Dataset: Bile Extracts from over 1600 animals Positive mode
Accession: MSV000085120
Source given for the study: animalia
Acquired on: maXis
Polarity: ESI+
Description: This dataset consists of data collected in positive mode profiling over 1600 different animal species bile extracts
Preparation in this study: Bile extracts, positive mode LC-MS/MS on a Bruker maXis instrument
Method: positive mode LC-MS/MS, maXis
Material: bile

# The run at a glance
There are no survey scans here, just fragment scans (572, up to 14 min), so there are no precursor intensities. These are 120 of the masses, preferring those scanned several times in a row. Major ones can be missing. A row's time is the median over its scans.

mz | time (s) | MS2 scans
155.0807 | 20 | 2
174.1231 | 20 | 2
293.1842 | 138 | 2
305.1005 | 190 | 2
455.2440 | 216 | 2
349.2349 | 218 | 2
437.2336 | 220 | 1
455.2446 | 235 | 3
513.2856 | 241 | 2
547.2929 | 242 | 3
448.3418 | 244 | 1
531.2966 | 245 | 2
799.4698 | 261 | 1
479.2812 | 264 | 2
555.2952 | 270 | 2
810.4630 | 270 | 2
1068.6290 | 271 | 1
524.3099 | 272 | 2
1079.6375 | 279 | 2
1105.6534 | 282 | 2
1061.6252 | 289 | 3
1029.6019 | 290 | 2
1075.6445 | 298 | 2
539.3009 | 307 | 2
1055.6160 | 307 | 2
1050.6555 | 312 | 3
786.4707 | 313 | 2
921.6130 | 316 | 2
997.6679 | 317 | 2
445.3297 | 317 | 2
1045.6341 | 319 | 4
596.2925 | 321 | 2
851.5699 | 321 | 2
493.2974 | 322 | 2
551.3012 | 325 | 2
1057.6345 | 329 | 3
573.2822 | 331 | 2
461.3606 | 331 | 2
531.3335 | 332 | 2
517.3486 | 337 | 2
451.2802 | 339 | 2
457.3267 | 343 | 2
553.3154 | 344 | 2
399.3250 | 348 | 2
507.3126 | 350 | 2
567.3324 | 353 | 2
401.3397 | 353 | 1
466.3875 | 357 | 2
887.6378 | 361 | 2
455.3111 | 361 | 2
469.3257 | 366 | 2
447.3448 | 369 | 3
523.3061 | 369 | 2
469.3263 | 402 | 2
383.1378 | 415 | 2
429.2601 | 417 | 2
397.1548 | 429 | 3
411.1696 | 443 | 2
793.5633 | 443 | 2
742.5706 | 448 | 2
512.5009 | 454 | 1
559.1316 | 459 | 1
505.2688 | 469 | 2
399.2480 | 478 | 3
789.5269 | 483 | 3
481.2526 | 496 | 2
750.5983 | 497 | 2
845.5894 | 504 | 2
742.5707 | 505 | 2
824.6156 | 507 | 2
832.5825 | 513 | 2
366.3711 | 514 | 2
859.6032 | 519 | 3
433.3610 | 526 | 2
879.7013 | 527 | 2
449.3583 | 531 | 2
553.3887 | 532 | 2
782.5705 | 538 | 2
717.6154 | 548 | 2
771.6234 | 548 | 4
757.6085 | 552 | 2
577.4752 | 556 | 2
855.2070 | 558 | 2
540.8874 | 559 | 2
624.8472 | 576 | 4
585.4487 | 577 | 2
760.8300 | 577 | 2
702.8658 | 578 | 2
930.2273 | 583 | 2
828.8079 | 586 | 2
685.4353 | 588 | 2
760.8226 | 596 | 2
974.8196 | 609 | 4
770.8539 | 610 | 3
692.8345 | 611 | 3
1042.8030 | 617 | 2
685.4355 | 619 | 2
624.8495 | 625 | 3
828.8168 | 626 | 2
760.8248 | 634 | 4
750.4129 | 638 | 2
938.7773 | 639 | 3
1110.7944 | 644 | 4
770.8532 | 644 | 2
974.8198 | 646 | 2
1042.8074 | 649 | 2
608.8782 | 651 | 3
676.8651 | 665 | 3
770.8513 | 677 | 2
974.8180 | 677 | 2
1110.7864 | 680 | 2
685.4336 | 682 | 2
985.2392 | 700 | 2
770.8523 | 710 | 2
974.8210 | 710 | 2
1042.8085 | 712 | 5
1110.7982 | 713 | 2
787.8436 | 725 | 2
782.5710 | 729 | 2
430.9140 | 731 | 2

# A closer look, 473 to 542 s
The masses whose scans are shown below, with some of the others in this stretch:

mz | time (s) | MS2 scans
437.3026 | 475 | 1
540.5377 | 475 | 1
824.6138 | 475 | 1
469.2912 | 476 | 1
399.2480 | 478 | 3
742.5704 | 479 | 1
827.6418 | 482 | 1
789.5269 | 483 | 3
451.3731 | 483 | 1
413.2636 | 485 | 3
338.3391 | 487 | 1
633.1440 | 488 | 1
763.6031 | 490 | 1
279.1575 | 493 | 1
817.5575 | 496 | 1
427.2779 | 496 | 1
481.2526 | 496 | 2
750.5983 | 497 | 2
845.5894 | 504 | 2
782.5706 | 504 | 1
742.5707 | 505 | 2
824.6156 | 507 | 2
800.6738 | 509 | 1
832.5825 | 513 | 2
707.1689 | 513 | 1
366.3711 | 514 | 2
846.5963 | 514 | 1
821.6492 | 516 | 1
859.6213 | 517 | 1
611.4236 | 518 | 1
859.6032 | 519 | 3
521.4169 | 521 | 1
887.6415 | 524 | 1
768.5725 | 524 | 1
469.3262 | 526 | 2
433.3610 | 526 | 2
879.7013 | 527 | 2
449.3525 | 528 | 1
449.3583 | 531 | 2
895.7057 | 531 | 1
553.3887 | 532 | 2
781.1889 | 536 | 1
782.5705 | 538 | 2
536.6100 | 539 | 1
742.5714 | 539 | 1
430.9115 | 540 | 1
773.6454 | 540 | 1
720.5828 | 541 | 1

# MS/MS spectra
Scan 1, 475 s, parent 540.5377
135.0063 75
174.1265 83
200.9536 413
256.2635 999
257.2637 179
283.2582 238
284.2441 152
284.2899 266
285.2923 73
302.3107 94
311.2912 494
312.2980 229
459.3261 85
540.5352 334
Tentative composition C34H70NO3+. A better scan would help confirm this. (p = 0.76).
Fragment ions:
m/z 256.2635 C16H34NO+
m/z 311.2912 C20H39O2+
m/z 540.5352 C34H70NO3+ precursor

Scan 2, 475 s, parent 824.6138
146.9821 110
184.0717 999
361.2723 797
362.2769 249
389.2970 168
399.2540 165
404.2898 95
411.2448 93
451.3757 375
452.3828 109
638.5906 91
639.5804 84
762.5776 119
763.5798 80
Tentative composition C47H87NO8P+.
Fragment ions:
m/z 184.0717 C5H15NO4P+
m/z 361.2723 C23H37O3+
m/z 399.2540 C25H35O4+
m/z 404.2898 C21H43NO4P+
m/z 451.3757 C28H51O4+
m/z 452.3828 C24H55NO4P+
m/z 639.5804 C40H80O3P+ loss of C7H7NO5
m/z 762.5776 C45H81NO6P+ loss of C2H6O2

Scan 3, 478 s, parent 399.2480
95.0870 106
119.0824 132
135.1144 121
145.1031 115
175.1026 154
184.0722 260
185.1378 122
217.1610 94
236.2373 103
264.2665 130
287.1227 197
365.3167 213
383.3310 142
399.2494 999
Unknown.

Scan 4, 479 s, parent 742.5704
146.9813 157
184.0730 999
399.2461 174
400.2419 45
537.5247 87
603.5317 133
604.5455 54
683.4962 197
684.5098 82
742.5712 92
Likely the lipid PC O-34:3 (C42H80NO7P, [M+H]+). (p = 0.74).
Fragment ions:
m/z 184.0730 C5H15NO4P+
m/z 537.5247 C35H69O3+
m/z 603.5317 C39H71O4+ loss of C3H10NO3P
m/z 683.4962 C39H72O7P+ loss of C3H9N
m/z 742.5712 C42H81NO7P+ precursor

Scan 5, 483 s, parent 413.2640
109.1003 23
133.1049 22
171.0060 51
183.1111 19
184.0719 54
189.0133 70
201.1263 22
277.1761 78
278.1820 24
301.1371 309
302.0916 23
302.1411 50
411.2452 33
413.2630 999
Tentative composition C24H38NaO4+.

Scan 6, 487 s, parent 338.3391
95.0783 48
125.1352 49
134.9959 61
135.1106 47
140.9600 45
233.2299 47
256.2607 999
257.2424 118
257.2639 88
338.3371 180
Likely N-cyclohexylhexadecanamide, CCCCCCCCCCCCCCCC(=O)NC1CCCCC1 or a close isomer (C22H43NO, [M+H]+). A better scan would help confirm this. (p = 0.70).
Fragment ions:
m/z 256.2607 C16H34NO+ loss of C6H10

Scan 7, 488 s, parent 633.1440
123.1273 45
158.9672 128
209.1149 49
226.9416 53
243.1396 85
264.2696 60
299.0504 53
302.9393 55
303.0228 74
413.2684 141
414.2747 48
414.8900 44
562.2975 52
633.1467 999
Likely siloxane background ion. A better scan would help confirm this. (p = 0.93)

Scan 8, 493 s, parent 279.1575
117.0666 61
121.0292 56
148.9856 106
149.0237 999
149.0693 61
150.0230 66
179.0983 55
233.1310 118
Likely formula C16H22O4 ([M+H]+, ion C16H23O4+). A better scan would help confirm this. (p = 0.93).
Fragment ions:
m/z 121.0292 C7H5O2+ loss of C9H18O2
m/z 149.0237 C8H5O3+ loss of C8H18O

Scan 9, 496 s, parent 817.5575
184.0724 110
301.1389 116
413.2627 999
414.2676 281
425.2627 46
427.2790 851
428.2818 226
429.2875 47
Tentative composition C47H79NO8P+.

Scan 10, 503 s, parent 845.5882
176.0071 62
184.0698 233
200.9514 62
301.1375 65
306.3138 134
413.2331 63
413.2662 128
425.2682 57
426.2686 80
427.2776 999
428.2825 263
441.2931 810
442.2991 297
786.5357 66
Tentative composition C47H87KN2O6P+. This ion alone may not settle the call.

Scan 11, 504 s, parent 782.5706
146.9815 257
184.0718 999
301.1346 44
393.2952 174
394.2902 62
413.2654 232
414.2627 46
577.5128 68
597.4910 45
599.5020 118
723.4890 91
Likely the lipid PC 36:4 (C44H80NO8P, [M+H]+). A better scan would help confirm this. (p = 0.71).
Fragment ions:
m/z 184.0718 C5H15NO4P+
m/z 597.4910 C39H65O4+
m/z 599.5020 C39H67O4+ loss of C5H14NO4P
m/z 723.4890 C41H72O8P+ loss of C3H9N

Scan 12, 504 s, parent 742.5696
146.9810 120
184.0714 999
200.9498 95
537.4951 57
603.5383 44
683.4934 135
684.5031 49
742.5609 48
Likely the lipid PC O-34:3 (C42H80NO7P, [M+H]+). (p = 0.73).
Fragment ions:
m/z 184.0714 C5H15NO4P+
m/z 603.5383 C39H71O4+ loss of C3H10NO3P
m/z 683.4934 C39H72O7P+ loss of C3H9N

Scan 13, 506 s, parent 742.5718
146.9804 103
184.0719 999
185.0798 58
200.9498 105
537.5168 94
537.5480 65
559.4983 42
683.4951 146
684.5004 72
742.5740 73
Likely the lipid PC O-34:3 (C42H80NO7P, [M+H]+). (p = 0.74).
Fragment ions:
m/z 184.0719 C5H15NO4P+
m/z 185.0798 C9H13O4+
m/z 683.4951 C39H72O7P+ loss of C3H9N
m/z 742.5740 C42H81NO7P+ precursor

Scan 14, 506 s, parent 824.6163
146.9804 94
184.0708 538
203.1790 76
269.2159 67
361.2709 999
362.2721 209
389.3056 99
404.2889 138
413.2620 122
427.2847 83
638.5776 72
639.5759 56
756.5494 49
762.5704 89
Tentative composition C47H87NO8P+. (p = 0.71).
Fragment ions:
m/z 203.1790 C15H23+
m/z 361.2709 C23H37O3+
m/z 389.3056 C25H41O3+
m/z 404.2889 C21H43NO4P+
m/z 756.5494 C42H79NO8P+ loss of C5H8

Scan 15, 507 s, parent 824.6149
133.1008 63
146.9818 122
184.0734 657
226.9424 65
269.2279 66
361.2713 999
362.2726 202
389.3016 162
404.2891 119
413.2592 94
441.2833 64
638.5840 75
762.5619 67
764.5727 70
Tentative composition C47H87NO8P+. (p = 0.71).
Fragment ions:
m/z 133.1008 C10H13+
m/z 184.0734 C5H15NO4P+
m/z 269.2279 C20H29+
m/z 361.2713 C23H37O3+
m/z 389.3016 C25H41O3+
m/z 404.2891 C21H43NO4P+

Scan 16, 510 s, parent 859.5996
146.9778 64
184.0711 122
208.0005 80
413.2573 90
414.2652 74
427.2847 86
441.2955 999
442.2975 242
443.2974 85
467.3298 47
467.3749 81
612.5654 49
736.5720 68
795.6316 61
Composition C52H84NaO8+; not identified further. A better scan would help confirm this. (p = 0.97).
Fragment ions:
m/z 467.3749 C28H51O5+

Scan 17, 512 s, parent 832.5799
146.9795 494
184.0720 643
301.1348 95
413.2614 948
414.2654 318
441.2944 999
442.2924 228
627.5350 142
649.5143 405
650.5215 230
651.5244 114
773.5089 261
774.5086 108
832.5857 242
Likely the lipid PC 40:7 (C48H82NO8P, [M+H]+). (p = 0.75).
Fragment ions:
m/z 184.0720 C5H15NO4P+
m/z 627.5350 C41H71O4+
m/z 650.5215 C39H73NO4P+ loss of C9H10O4
m/z 773.5089 C45H74O8P+ loss of C3H9N
m/z 774.5086 C44H73NO8P+ loss of C4H10
m/z 832.5857 C48H83NO8P+ precursor

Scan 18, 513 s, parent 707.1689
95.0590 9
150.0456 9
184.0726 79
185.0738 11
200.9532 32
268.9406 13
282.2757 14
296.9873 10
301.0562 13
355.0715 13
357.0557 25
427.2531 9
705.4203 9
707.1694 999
Likely siloxane background ion. A better scan would help confirm this. (p = 0.93)

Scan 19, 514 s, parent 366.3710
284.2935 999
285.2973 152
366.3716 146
Likely N-cyclohexyloctadecanamide, CCCCCCCCCCCCCCCCCC(=O)NC1CCCCC1 or a close isomer (C24H47NO, [M+H]+). (p = 0.78). Likely class: Fatty Acyls.
Fragment ions:
m/z 284.2935 C18H38NO+ loss of C6H10
m/z 366.3716 C24H48NO+ precursor

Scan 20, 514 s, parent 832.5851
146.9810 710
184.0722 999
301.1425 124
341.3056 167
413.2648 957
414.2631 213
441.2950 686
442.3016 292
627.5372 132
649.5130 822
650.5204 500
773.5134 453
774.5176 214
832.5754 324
Likely the lipid PC 40:7 (C48H82NO8P, [M+H]+). (p = 0.75).
Fragment ions:
m/z 184.0722 C5H15NO4P+
m/z 341.3056 C21H41O3+
m/z 627.5372 C41H71O4+
m/z 650.5204 C39H73NO4P+ loss of C9H10O4
m/z 773.5134 C45H74O8P+ loss of C3H9N
m/z 832.5754 C48H83NO8P+ precursor

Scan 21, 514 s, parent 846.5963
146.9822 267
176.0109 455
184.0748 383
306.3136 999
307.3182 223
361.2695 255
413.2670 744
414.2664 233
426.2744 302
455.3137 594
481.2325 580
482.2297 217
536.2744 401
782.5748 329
Tentative composition C49H85NO8P+. (p = 0.58).
Fragment ions:
m/z 176.0109 C5H7NO4P+
m/z 306.3136 C21H40N+
m/z 481.2325 C25H38O7P+
m/z 482.2297 C24H37NO7P+
m/z 536.2744 C28H43NO7P+
m/z 782.5748 C44H81NO8P+ loss of C5H4

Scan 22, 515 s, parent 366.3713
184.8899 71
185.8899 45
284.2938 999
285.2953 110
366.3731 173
Likely formula C24H47NO ([M+H]+, ion C24H48NO+). A better scan would help confirm this. (p = 0.91).
Chance of each structure for C24H47NO [M+H]+:
N-cyclohexyloctadecanamide, CCCCCCCCCCCCCCCCCC(=O)NC1CCCCC1, p=42%
not listed, p=58%
Fragment ions:
m/z 284.2938 C18H38NO+ loss of C6H10
m/z 366.3731 C24H48NO+ precursor

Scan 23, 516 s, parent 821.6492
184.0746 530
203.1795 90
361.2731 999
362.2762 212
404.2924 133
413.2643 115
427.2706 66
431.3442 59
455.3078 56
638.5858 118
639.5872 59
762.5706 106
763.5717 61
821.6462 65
Tentatively the lipid SM 41:2;O2 (C46H91N2O6P, [M+Na]+). A better scan would help confirm this. (p = 0.69).
Fragment ions:
m/z 203.1795 C15H23+
m/z 762.5706 C43H82NNaO6P+ loss of C3H9N
m/z 763.5717 C42H81N2NaO6P+ loss of C4H10
m/z 821.6462 C46H91N2NaO6P+ precursor

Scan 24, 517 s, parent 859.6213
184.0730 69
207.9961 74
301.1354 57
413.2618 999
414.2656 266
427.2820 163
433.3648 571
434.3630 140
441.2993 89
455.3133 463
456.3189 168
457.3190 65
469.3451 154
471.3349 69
Tentative composition C46H88N2O10P+. This ion alone may not settle the call. (p = 0.55).
Fragment ions:
m/z 184.0730 C5H15NO4P+
m/z 434.3630 C27H48NO3+

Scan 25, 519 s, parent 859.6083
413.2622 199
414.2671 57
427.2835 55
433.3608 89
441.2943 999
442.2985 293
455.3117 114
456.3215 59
Composition C52H84NaO8+; not identified further. A better scan would help confirm this. (p = 0.97).
Fragment ions:
m/z 413.2622 C24H38NaO4+
m/z 433.3608 C26H50NaO3+
m/z 441.2943 C26H42NaO4+

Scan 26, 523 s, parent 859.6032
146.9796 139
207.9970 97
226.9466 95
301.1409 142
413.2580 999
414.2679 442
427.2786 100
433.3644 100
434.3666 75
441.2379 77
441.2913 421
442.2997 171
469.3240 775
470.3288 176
Composition C52H84NaO8+; not identified further. A better scan would help confirm this. Some main peaks are unassigned, so the spectrum may be mixed.

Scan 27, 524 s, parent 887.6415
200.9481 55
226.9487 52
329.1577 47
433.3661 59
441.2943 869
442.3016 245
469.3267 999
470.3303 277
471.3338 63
Tentative composition C54H88NaO8+. This ion alone may not settle the call. (p = 0.63).
Fragment ions:
m/z 441.2943 C26H42NaO4+

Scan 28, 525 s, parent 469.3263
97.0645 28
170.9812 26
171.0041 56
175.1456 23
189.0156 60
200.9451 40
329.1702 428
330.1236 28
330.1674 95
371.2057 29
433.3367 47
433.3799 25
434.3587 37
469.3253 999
Tentative composition C28H46NaO4+. (p = 0.76). Likely class: Benzene and substituted derivatives.
Chance of each structure for C28H46O4 [M+Na]+:
bis(3-ethyl-2-methylheptan-2-yl) benzene-1,2-dicarboxylate, CCCCC(CC)C(C)(C)OC(=O)c1ccccc1C(=O)OC(C)(C)C(CC)CCCC, p=6%
bis(2-propylheptyl) benzene-1,2-dicarboxylate, CCCCCC(CCC)COC(=O)c1ccccc1C(=O)OCC(CCC)CCCCC, p=5%
Didecyl phthalate, CCCCCCCCCCOC(=O)c1ccccc1C(=O)OCCCCCCCCCC, p=4%
bis(3,7-dimethyloctyl) benzene-1,2-dicarboxylate, CC(C)CCCC(C)CCOC(=O)c1ccccc1C(=O)OCCC(C)CCCC(C)C, p=3%
not listed, p=82%
Fragment ions:
m/z 97.0645 C6H9O+
m/z 189.0156 C8H6NaO4+
m/z 329.1702 C18H26NaO4+ loss of C10H20
m/z 469.3253 C28H46NaO4+ precursor

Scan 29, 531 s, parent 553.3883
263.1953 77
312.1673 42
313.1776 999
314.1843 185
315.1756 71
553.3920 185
Tentative composition C30H58NaO5S+. (p = 0.67).
Chance of each structure for C30H58O5S [M+Na]+:
Didodecyl 3,3'-sulphinylbispropionate, CCCCCCCCCCCCOC(=O)CC[S+]([O-])CCC(=O)OCCCCCCCCCCCC, p=35%
not listed, p=65%
Fragment ions:
m/z 263.1953 C15H28NaO2+
m/z 313.1776 C15H30NaO3S+
m/z 553.3920 C30H58NaO5S+ precursor

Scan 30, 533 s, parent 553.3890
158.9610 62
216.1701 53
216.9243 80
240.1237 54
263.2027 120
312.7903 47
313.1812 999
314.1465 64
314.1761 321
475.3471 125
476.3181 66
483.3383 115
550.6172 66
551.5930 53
Tentative composition C30H58NaO5S+. (p = 0.71).
Chance of each structure for C30H58O5S [M+Na]+:
Didodecyl 3,3'-sulphinylbispropionate, CCCCCCCCCCCCOC(=O)CC[S+]([O-])CCC(=O)OCCCCCCCCCCCC, p=37%
not listed, p=63%
Fragment ions:
m/z 475.3471 C26H51O5S+ loss of C4H7Na

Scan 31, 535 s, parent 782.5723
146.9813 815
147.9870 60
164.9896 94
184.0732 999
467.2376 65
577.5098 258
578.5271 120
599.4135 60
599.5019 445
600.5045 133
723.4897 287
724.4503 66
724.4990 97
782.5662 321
Composition C42H82NNaO8P+; not identified further. (p = 1.00).
Fragment ions:
m/z 146.9813 C2H5NaO4P+
m/z 723.4897 C39H73NaO8P+ loss of C3H9N
m/z 782.5662 C42H82NNaO8P+ precursor

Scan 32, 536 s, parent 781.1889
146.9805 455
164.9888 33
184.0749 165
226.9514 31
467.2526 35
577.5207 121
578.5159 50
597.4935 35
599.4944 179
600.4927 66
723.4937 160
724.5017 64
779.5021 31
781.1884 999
Likely siloxane background ion. A better scan would help confirm this. (p = 0.93)

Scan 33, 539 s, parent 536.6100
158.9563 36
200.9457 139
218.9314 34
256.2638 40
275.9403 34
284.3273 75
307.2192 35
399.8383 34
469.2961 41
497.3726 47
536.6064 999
Tentative composition C37H78N+. A better scan would help confirm this.

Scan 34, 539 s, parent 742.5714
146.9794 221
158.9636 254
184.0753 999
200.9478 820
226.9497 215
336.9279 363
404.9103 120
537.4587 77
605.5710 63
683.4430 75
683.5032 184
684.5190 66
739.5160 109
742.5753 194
Tentative composition C42H81NO7P+. Some main peaks are unassigned, so the spectrum may be mixed.

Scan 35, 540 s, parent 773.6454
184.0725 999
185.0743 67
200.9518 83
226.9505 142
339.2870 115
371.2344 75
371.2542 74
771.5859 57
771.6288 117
Tentatively the lipid SM 39:1;O2 (C44H89N2O6P, [M+H]+). (p = 0.58).
Fragment ions:
m/z 184.0725 C5H15NO4P+
m/z 339.2870 C21H39O3+

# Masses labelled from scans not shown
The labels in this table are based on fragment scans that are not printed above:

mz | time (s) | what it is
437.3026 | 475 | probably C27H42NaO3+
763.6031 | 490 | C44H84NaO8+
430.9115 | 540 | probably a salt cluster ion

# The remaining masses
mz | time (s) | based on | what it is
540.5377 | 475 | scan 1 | tentatively C34H70NO3+
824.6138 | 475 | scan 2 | tentatively C47H87NO8P+
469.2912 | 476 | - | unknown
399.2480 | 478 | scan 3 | unknown
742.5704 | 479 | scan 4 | likely PC O-34:3, C42H80NO7P [M+H]+
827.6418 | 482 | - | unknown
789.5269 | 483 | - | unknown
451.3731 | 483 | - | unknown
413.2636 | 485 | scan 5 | tentatively C24H38NaO4+
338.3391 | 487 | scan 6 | likely N-cyclohexylhexadecanamide or an isomer, C22H43NO [M+H]+, usually a lab contaminant
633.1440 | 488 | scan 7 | probably a siloxane background ion
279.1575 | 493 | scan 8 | probably C16H22O4 [M+H]+
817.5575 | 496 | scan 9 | perhaps an isotope peak of C47H79NO8P+
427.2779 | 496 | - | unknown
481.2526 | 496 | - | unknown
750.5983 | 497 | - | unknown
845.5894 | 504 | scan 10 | tentatively C47H87KN2O6P+
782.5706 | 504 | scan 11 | likely PC 36:4, C44H80NO8P [M+H]+
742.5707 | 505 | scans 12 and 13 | likely PC O-34:3, C42H80NO7P [M+H]+
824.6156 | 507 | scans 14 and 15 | tentatively C47H87NO8P+
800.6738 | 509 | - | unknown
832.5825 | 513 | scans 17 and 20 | likely PC 40:7, C48H82NO8P [M+H]+
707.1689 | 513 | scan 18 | probably a siloxane background ion
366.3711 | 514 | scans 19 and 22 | likely N-cyclohexyloctadecanamide or an isomer, C24H47NO [M+H]+, usually a lab contaminant
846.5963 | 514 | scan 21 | tentatively C49H85NO8P+
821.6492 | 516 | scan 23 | tentatively SM 41:2;O2, C46H91N2O6P [M+Na]+
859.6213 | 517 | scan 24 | tentatively C46H88N2O10P+
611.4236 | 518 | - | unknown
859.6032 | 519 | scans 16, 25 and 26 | probably C52H84NaO8+
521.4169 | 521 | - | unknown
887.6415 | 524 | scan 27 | tentatively C54H88NaO8+
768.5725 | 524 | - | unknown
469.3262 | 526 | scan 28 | tentatively C28H46NaO4+
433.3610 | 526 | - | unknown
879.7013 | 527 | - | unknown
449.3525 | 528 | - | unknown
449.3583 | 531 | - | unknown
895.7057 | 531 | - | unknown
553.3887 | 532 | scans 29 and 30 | tentatively C30H58NaO5S+
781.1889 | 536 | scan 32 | probably a siloxane background ion
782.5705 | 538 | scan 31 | C42H82NNaO8P+
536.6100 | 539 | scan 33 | tentatively C37H78N+
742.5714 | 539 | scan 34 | tentatively C42H81NO7P+ (the spectrum may be mixed)
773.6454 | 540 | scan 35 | tentatively SM 39:1;O2, C44H89N2O6P [M+H]+
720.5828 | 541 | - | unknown